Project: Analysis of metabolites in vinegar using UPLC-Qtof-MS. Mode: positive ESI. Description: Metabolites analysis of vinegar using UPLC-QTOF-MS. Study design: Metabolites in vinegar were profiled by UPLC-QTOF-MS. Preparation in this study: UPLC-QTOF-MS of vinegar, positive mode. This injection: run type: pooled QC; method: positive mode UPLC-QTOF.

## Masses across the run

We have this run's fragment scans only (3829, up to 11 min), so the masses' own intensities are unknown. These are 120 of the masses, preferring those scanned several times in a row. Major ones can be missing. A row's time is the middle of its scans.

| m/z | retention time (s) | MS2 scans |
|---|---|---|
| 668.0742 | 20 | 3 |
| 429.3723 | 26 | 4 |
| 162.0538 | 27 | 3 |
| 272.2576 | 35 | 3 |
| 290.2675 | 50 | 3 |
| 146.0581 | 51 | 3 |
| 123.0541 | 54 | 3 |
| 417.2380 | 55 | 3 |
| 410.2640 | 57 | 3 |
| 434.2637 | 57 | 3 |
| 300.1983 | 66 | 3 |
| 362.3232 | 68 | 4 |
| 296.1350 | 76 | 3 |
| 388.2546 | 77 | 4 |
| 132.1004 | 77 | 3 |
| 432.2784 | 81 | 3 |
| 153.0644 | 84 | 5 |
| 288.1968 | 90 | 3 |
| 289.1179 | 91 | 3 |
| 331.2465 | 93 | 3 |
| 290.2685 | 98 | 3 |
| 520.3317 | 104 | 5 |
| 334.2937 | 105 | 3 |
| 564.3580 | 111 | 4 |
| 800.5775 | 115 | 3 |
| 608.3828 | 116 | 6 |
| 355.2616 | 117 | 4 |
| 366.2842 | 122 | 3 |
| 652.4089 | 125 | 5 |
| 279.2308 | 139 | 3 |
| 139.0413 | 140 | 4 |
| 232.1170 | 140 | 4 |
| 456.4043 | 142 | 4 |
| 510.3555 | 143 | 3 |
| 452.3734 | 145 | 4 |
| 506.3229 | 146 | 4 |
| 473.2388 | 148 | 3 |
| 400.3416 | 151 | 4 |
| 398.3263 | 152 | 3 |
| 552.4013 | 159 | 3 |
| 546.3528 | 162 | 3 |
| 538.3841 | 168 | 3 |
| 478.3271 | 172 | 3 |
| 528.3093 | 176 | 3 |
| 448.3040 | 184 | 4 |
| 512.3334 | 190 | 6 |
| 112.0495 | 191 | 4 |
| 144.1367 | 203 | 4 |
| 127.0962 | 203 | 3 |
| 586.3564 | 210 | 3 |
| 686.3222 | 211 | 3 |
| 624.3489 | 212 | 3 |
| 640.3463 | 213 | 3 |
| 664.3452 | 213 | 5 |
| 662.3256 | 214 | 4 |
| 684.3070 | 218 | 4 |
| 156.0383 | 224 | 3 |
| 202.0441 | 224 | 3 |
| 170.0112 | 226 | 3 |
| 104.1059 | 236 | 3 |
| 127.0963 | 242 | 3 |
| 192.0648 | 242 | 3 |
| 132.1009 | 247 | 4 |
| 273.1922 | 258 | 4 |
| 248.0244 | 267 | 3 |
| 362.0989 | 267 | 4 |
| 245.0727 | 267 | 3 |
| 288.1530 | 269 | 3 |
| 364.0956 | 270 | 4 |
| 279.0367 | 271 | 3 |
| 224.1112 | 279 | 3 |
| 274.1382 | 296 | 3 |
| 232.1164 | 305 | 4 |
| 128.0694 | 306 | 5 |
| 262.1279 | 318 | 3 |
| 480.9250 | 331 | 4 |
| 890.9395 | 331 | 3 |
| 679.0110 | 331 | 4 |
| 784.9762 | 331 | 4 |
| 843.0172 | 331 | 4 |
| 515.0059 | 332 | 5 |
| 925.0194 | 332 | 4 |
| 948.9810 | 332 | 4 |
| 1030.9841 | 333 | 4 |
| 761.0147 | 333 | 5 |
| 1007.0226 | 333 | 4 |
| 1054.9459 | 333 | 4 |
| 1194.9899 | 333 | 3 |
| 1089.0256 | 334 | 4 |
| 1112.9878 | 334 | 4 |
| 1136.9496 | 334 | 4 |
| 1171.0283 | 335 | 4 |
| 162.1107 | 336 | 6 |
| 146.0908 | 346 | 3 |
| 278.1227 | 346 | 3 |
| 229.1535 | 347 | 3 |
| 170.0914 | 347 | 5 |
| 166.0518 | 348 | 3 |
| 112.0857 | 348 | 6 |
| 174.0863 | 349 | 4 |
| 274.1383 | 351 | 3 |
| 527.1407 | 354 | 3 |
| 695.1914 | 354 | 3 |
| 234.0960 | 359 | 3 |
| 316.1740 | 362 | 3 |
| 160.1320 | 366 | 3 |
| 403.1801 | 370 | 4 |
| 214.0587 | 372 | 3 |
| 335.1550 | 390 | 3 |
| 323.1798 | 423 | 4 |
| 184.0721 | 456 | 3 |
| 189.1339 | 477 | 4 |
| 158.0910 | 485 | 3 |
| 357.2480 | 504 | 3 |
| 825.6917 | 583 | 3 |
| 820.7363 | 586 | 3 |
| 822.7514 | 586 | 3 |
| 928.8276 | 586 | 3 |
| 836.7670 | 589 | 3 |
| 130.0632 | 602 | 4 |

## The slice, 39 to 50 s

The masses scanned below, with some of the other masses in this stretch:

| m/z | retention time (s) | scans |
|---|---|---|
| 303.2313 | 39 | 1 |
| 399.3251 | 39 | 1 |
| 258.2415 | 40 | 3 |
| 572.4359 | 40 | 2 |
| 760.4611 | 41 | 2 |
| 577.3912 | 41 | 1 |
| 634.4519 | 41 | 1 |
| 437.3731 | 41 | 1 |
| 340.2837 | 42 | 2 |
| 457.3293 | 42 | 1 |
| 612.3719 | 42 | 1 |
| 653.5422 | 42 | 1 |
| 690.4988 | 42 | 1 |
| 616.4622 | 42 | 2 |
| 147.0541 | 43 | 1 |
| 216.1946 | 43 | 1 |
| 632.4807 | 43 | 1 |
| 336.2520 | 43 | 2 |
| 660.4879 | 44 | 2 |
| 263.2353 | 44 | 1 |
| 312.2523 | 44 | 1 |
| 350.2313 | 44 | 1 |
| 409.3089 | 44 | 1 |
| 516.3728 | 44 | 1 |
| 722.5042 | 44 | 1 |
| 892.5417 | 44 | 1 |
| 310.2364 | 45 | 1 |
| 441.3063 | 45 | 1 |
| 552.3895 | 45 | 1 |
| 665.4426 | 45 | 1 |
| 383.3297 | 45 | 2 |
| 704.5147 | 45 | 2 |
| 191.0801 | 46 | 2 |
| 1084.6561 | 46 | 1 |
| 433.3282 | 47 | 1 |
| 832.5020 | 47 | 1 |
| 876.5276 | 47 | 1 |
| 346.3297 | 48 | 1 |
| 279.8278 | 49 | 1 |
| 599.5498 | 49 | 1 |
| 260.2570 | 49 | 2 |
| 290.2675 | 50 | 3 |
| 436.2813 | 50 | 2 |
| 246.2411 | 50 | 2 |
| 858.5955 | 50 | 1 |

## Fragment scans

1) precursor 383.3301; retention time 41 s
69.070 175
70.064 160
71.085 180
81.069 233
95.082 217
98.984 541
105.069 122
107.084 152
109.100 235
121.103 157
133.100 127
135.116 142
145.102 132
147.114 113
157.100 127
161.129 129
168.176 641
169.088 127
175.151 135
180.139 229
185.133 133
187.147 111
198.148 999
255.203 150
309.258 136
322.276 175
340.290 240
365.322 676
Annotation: Precursor loses H2O to 365.322. By mass alone: 168.176 C11H22N+, 71.085 C5H11+, 70.064 C4H8N+, 69.070 C5H9+.

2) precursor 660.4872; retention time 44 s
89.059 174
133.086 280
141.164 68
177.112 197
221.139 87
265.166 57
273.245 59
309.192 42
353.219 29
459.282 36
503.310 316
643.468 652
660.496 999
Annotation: By mass alone: 141.164 C10H21+, 89.059 C4H9O2+.

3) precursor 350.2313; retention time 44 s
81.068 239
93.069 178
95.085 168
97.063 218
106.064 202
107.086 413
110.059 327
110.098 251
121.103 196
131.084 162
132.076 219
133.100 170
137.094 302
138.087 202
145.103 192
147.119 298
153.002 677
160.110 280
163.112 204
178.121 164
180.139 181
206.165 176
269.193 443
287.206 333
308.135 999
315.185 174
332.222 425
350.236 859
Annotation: Precursor loses H2O to 332.222. By mass alone: 121.103 C9H13+, 110.098 C7H12N+.

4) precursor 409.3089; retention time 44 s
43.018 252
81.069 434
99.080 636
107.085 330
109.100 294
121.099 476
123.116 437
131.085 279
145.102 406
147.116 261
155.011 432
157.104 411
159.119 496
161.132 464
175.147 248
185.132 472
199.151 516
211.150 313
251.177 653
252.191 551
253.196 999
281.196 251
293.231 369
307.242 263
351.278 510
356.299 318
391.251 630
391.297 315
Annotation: Best ion formula, uncertain: C28H41O2+.
Annotated peaks:
- m/z 391.297 C28H39O+ loss of H2O
- m/z 307.242 C23H31+
- m/z 253.196 C19H25+
- m/z 251.177 C19H23+
- m/z 185.132 C14H17+
- m/z 175.147 C13H19+
- m/z 161.132 C12H17+
- m/z 147.116 C11H15+
- m/z 145.102 C11H13+
- m/z 131.085 C10H11+
- m/z 123.116 C9H15+
- m/z 109.100 C8H13+
- m/z 107.085 C8H11+
- m/z 99.080 C6H11O+
- m/z 81.069 C6H9+
- m/z 43.018 C2H3O+

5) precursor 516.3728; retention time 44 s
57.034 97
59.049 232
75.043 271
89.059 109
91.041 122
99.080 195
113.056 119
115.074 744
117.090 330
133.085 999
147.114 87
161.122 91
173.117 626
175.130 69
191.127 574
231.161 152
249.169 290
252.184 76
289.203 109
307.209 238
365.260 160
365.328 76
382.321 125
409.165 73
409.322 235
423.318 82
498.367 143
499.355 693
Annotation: Precursor loses H2O to 498.367. By mass alone: 89.059 C4H9O2+, 75.043 C3H7O2+, 59.049 C3H7O+, 57.034 C3H5O+.

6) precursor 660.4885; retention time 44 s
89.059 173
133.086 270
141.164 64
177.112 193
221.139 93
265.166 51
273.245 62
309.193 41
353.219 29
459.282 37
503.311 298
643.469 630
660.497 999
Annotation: By mass alone: 141.164 C10H21+, 89.059 C4H9O2+.

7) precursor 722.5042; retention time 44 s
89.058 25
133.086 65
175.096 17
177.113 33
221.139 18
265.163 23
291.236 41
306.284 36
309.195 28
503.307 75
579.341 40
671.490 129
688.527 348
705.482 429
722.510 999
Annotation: Precursor loses NH3 to 705.482. By mass alone: 89.058 C4H9O2+.

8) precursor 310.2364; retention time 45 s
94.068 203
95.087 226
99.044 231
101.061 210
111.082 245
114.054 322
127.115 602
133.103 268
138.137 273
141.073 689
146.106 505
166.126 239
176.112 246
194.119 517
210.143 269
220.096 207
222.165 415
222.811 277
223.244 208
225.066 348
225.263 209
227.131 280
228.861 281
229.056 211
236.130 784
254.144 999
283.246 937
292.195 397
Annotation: Best ion formula, uncertain: C16H33NNaO3+. This ion alone may not settle the call. Much of the strong signal is not assigned to this ion.

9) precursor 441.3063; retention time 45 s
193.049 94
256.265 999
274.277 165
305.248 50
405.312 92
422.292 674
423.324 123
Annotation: Candidate ion formulas, none certain: C20H46N2O6P+ 0.14.

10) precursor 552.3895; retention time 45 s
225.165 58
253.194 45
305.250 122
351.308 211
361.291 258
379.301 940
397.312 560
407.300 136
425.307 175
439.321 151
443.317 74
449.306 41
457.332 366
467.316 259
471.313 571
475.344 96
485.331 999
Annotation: The ion is C31H54NO7+.
Annotated peaks:
- m/z 475.344 C29H47O5+ loss of C2H7NO2
- m/z 471.313 C29H43O5+
- m/z 467.316 C30H43O4+
- m/z 457.332 C29H45O4+
- m/z 449.306 C30H41O3+
- m/z 443.317 C28H43O4+
- m/z 439.321 C29H43O3+
- m/z 425.307 C28H41O3+
- m/z 407.300 C21H43O7+
- m/z 379.301 C20H43O6+
- m/z 361.291 C20H41O5+
- m/z 305.250 C20H33O2+
- m/z 253.194 C19H25+
- m/z 225.165 C17H21+

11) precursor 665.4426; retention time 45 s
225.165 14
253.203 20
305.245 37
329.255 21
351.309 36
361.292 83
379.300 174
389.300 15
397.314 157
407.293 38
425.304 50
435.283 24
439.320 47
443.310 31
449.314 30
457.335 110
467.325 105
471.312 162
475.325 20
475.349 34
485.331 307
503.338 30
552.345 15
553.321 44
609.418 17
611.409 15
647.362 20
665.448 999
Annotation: Tentatively CCCCCCCCCCOCCOCCOCCOCCOCCOCCOCCOCCOCCOCCOCCO or a related isomer (C32H66O12, [M+Na]+). Class: Organooxygen compounds. This ion alone may not settle the call.
Annotated peaks:
- m/z 665.448 C32H66NaO12+ precursor
- m/z 609.418 C31H61O11+
- m/z 553.321 C24H50NaO12+
- m/z 485.331 C23H49O10+
- m/z 475.325 C23H48NaO8+
- m/z 471.312 C22H47O10+
- m/z 467.325 C23H47O9+
- m/z 449.314 C23H45O8+
- m/z 439.320 C22H47O8+
- m/z 425.304 C21H45O8+
- m/z 379.300 C20H43O6+
- m/z 361.292 C20H41O5+
- m/z 225.165 C17H21+

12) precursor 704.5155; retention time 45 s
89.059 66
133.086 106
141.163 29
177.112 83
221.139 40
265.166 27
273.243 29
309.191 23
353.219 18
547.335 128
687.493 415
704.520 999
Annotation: Likely formula C34H70O13 ([M+NH4]+, ion C34H74NO13+).
Annotated peaks:
- m/z 704.520 C34H74NO13+ precursor
- m/z 687.493 C34H71O13+ loss of NH3
- m/z 547.335 C24H51O13+
- m/z 309.191 C14H29O7+
- m/z 273.243 C16H33O3+
- m/z 221.139 C10H21O5+
- m/z 177.112 C8H17O4+
- m/z 141.163 C10H21+
- m/z 133.086 C6H13O3+
- m/z 89.059 C4H9O2+
Possible structures for C34H70O13 [M+NH4]+ (probability):
- CCCCCCCCCCOCCOCCOCCOCCOCCOCCOCCOCCOCCOCCOCCOCCO, p=45%
- none of these, p=55%

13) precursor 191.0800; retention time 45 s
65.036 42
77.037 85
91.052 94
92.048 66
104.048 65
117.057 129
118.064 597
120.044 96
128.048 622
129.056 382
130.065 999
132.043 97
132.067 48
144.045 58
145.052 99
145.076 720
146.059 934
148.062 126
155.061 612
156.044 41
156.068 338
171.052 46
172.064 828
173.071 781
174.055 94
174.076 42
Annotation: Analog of Vasicinone (O=c1c2ccccc2nc2n1CCC2O); mass difference -12.0000, -C. 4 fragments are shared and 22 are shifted. Likely C10H10N2O2, observed as [M+H]+. Treat the relationship as a lead only.
Annotated peaks:
- m/z 174.055 C10H8NO2+ loss of NH3
- m/z 173.071 C10H9N2O+ loss of H2O
- m/z 156.044 C10H6NO+ loss of H2O + NH3
- m/z 155.061 C10H7N2+ loss of 2 H2O
- m/z 146.059 C9H8NO+ loss of CH3NO
- m/z 145.076 C9H9N2+ loss of CH2O2
- m/z 144.045 C9H6NO+ loss of CH5NO
- m/z 132.043 C8H6NO+ loss of C2H5NO
- m/z 130.065 C9H8N+ loss of CH3NO2
- m/z 128.048 C9H6N+ loss of CH5NO2
- m/z 118.064 C8H8N+ loss of C2H3NO2
- m/z 104.048 C7H6N+ loss of C3H5NO2
- m/z 92.048 C6H6N+ loss of C4H5NO2
- m/z 77.037 C6H5+
- m/z 65.036 C5H5+

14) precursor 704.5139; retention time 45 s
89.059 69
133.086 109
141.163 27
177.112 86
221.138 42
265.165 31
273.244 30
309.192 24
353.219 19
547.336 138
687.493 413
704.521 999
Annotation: Likely formula C34H70O13 ([M+NH4]+, ion C34H74NO13+).
Annotated peaks:
- m/z 704.521 C34H74NO13+ precursor
- m/z 687.493 C34H71O13+ loss of NH3
- m/z 547.336 C24H51O13+
- m/z 265.165 C12H25O6+
- m/z 221.138 C10H21O5+
- m/z 177.112 C8H17O4+
- m/z 141.163 C10H21+
- m/z 133.086 C6H13O3+
- m/z 89.059 C4H9O2+
Possible structures for C34H70O13 [M+NH4]+ (probability):
- CCCCCCCCCCOCCOCCOCCOCCOCCOCCOCCOCCOCCOCCOCCOCCO, p=45%
- none of these, p=55%

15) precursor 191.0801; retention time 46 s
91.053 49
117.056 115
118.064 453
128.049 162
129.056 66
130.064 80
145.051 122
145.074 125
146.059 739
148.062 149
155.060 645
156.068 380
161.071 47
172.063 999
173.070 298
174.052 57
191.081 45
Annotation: Likely formula C10H10N2O2 ([M+H]+, ion C10H11N2O2+).
Annotated peaks:
- m/z 191.081 C10H11N2O2+ precursor
- m/z 174.052 C10H8NO2+ loss of NH3
- m/z 173.070 C10H9N2O+ loss of H2O
- m/z 161.071 C9H9N2O+ loss of CH2O
- m/z 155.060 C10H7N2+ loss of 2 H2O
- m/z 146.059 C9H8NO+ loss of CH3NO
- m/z 145.074 C9H9N2+ loss of CH2O2
- m/z 130.064 C9H8N+ loss of CH3NO2
- m/z 128.049 C9H6N+ loss of CH5NO2
- m/z 118.064 C8H8N+ loss of C2H3NO2
- m/z 91.053 C7H7+
Possible structures for C10H10N2O2 [M+H]+ (probability):
- 4,5-diaminonaphthalene-1,8-diol, Nc1ccc(O)c2c(O)ccc(N)c12, p=6%
- 4,8-diaminonaphthalene-1,5-diol, Nc1ccc(O)c2c(N)ccc(O)c12, p=4%
- 1,5-diaminonaphthalene-2,6-diol, Nc1c(O)ccc2c(N)c(O)ccc12, p=3%
- none of these, p=87%

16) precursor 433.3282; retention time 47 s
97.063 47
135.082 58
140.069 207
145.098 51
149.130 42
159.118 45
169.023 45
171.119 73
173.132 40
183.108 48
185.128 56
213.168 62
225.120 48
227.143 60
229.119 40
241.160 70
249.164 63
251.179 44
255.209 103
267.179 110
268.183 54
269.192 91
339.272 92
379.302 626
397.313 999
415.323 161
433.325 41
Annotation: Likely formula C27H44O4 ([M+H]+, ion C27H45O4+).

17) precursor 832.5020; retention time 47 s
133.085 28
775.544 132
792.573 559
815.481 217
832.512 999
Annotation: Best ion formula, uncertain: C44H76NNaO10P+. This ion alone may not settle the call.

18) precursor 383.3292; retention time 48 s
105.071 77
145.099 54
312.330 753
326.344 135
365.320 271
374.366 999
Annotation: Best ion formula, uncertain: C27H43O+. A better scan would help confirm this. Much of the strong signal is not assigned to this ion.

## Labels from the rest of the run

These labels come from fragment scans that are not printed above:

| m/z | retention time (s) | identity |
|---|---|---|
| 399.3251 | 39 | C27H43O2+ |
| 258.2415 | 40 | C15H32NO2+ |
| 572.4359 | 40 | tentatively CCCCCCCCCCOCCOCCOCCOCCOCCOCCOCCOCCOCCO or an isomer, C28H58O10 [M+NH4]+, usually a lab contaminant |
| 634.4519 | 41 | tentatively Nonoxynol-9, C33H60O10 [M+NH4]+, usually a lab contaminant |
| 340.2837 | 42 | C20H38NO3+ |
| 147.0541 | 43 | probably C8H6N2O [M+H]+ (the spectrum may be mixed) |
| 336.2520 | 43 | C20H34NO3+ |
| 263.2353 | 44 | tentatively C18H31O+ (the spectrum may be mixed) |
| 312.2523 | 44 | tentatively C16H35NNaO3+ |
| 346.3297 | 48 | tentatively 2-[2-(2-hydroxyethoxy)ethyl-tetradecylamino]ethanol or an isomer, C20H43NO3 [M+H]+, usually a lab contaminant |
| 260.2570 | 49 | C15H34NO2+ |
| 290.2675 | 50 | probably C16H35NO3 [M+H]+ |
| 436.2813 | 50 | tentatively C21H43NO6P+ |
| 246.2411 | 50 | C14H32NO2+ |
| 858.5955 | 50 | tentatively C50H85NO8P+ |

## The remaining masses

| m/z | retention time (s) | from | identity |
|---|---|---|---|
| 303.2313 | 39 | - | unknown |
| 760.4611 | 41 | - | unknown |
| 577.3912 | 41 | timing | probably [M+Na]+ of the molecule that gives 572.4359 (tentatively CCCCCCCCCCOCCOCCOCCOCCOCCOCCOCCOCCOCCO or an isomer), usually a lab contaminant |
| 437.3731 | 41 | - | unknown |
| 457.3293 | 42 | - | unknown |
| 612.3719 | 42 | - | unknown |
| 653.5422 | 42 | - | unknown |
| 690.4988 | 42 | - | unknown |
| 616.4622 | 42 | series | likely a PEG-type polymer or detergent, one of a series with steps of C2H4O |
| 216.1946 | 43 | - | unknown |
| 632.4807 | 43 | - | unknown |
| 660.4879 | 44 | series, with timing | probably [M+NH4]+ of the molecule that gives 665.4426 (tentatively CCCCCCCCCCOCCOCCOCCOCCOCCOCCOCCOCCOCCOCCOCCO or an isomer), usually a lab contaminant |
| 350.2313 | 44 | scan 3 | unknown |
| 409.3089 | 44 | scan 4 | tentatively C28H41O2+ |
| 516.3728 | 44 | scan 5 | unknown |
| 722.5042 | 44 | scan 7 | unknown |
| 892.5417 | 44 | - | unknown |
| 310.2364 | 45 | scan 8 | tentatively C16H33NNaO3+ (the spectrum may be mixed) |
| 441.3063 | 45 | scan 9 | unknown |
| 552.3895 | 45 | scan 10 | C31H54NO7+ |
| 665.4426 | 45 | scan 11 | tentatively CCCCCCCCCCOCCOCCOCCOCCOCCOCCOCCOCCOCCOCCOCCO or an isomer, C32H66O12 [M+Na]+, usually a lab contaminant |
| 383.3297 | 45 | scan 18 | tentatively C27H43O+ (the spectrum may be mixed) |
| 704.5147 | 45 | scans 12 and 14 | probably C34H70O13 [M+NH4]+, in a PEG-type series, so probably a contaminant |
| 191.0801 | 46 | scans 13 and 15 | probably C10H10N2O2 [M+H]+ |
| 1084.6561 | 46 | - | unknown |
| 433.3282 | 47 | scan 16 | probably C27H44O4 [M+H]+ |
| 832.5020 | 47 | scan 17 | tentatively C44H76NNaO10P+ |
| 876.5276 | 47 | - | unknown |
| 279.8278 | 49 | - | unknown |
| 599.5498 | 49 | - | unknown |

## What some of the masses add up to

- At 40 s, 2 masses probably come from one molecule, tentatively CCCCCCCCCCOCCOCCOCCOCCOCCOCCOCCOCCOCCO or an isomer (C28H58O10), usually a lab contaminant: 572.4359 [M+NH4]+ and 577.3912 [M+Na]+.
- At 45 s, 2 masses probably come from one molecule, tentatively CCCCCCCCCCOCCOCCOCCOCCOCCOCCOCCOCCOCCOCCOCCO or an isomer (C32H66O12), usually a lab contaminant: 665.4426 [M+Na]+ and 660.4879 [M+NH4]+.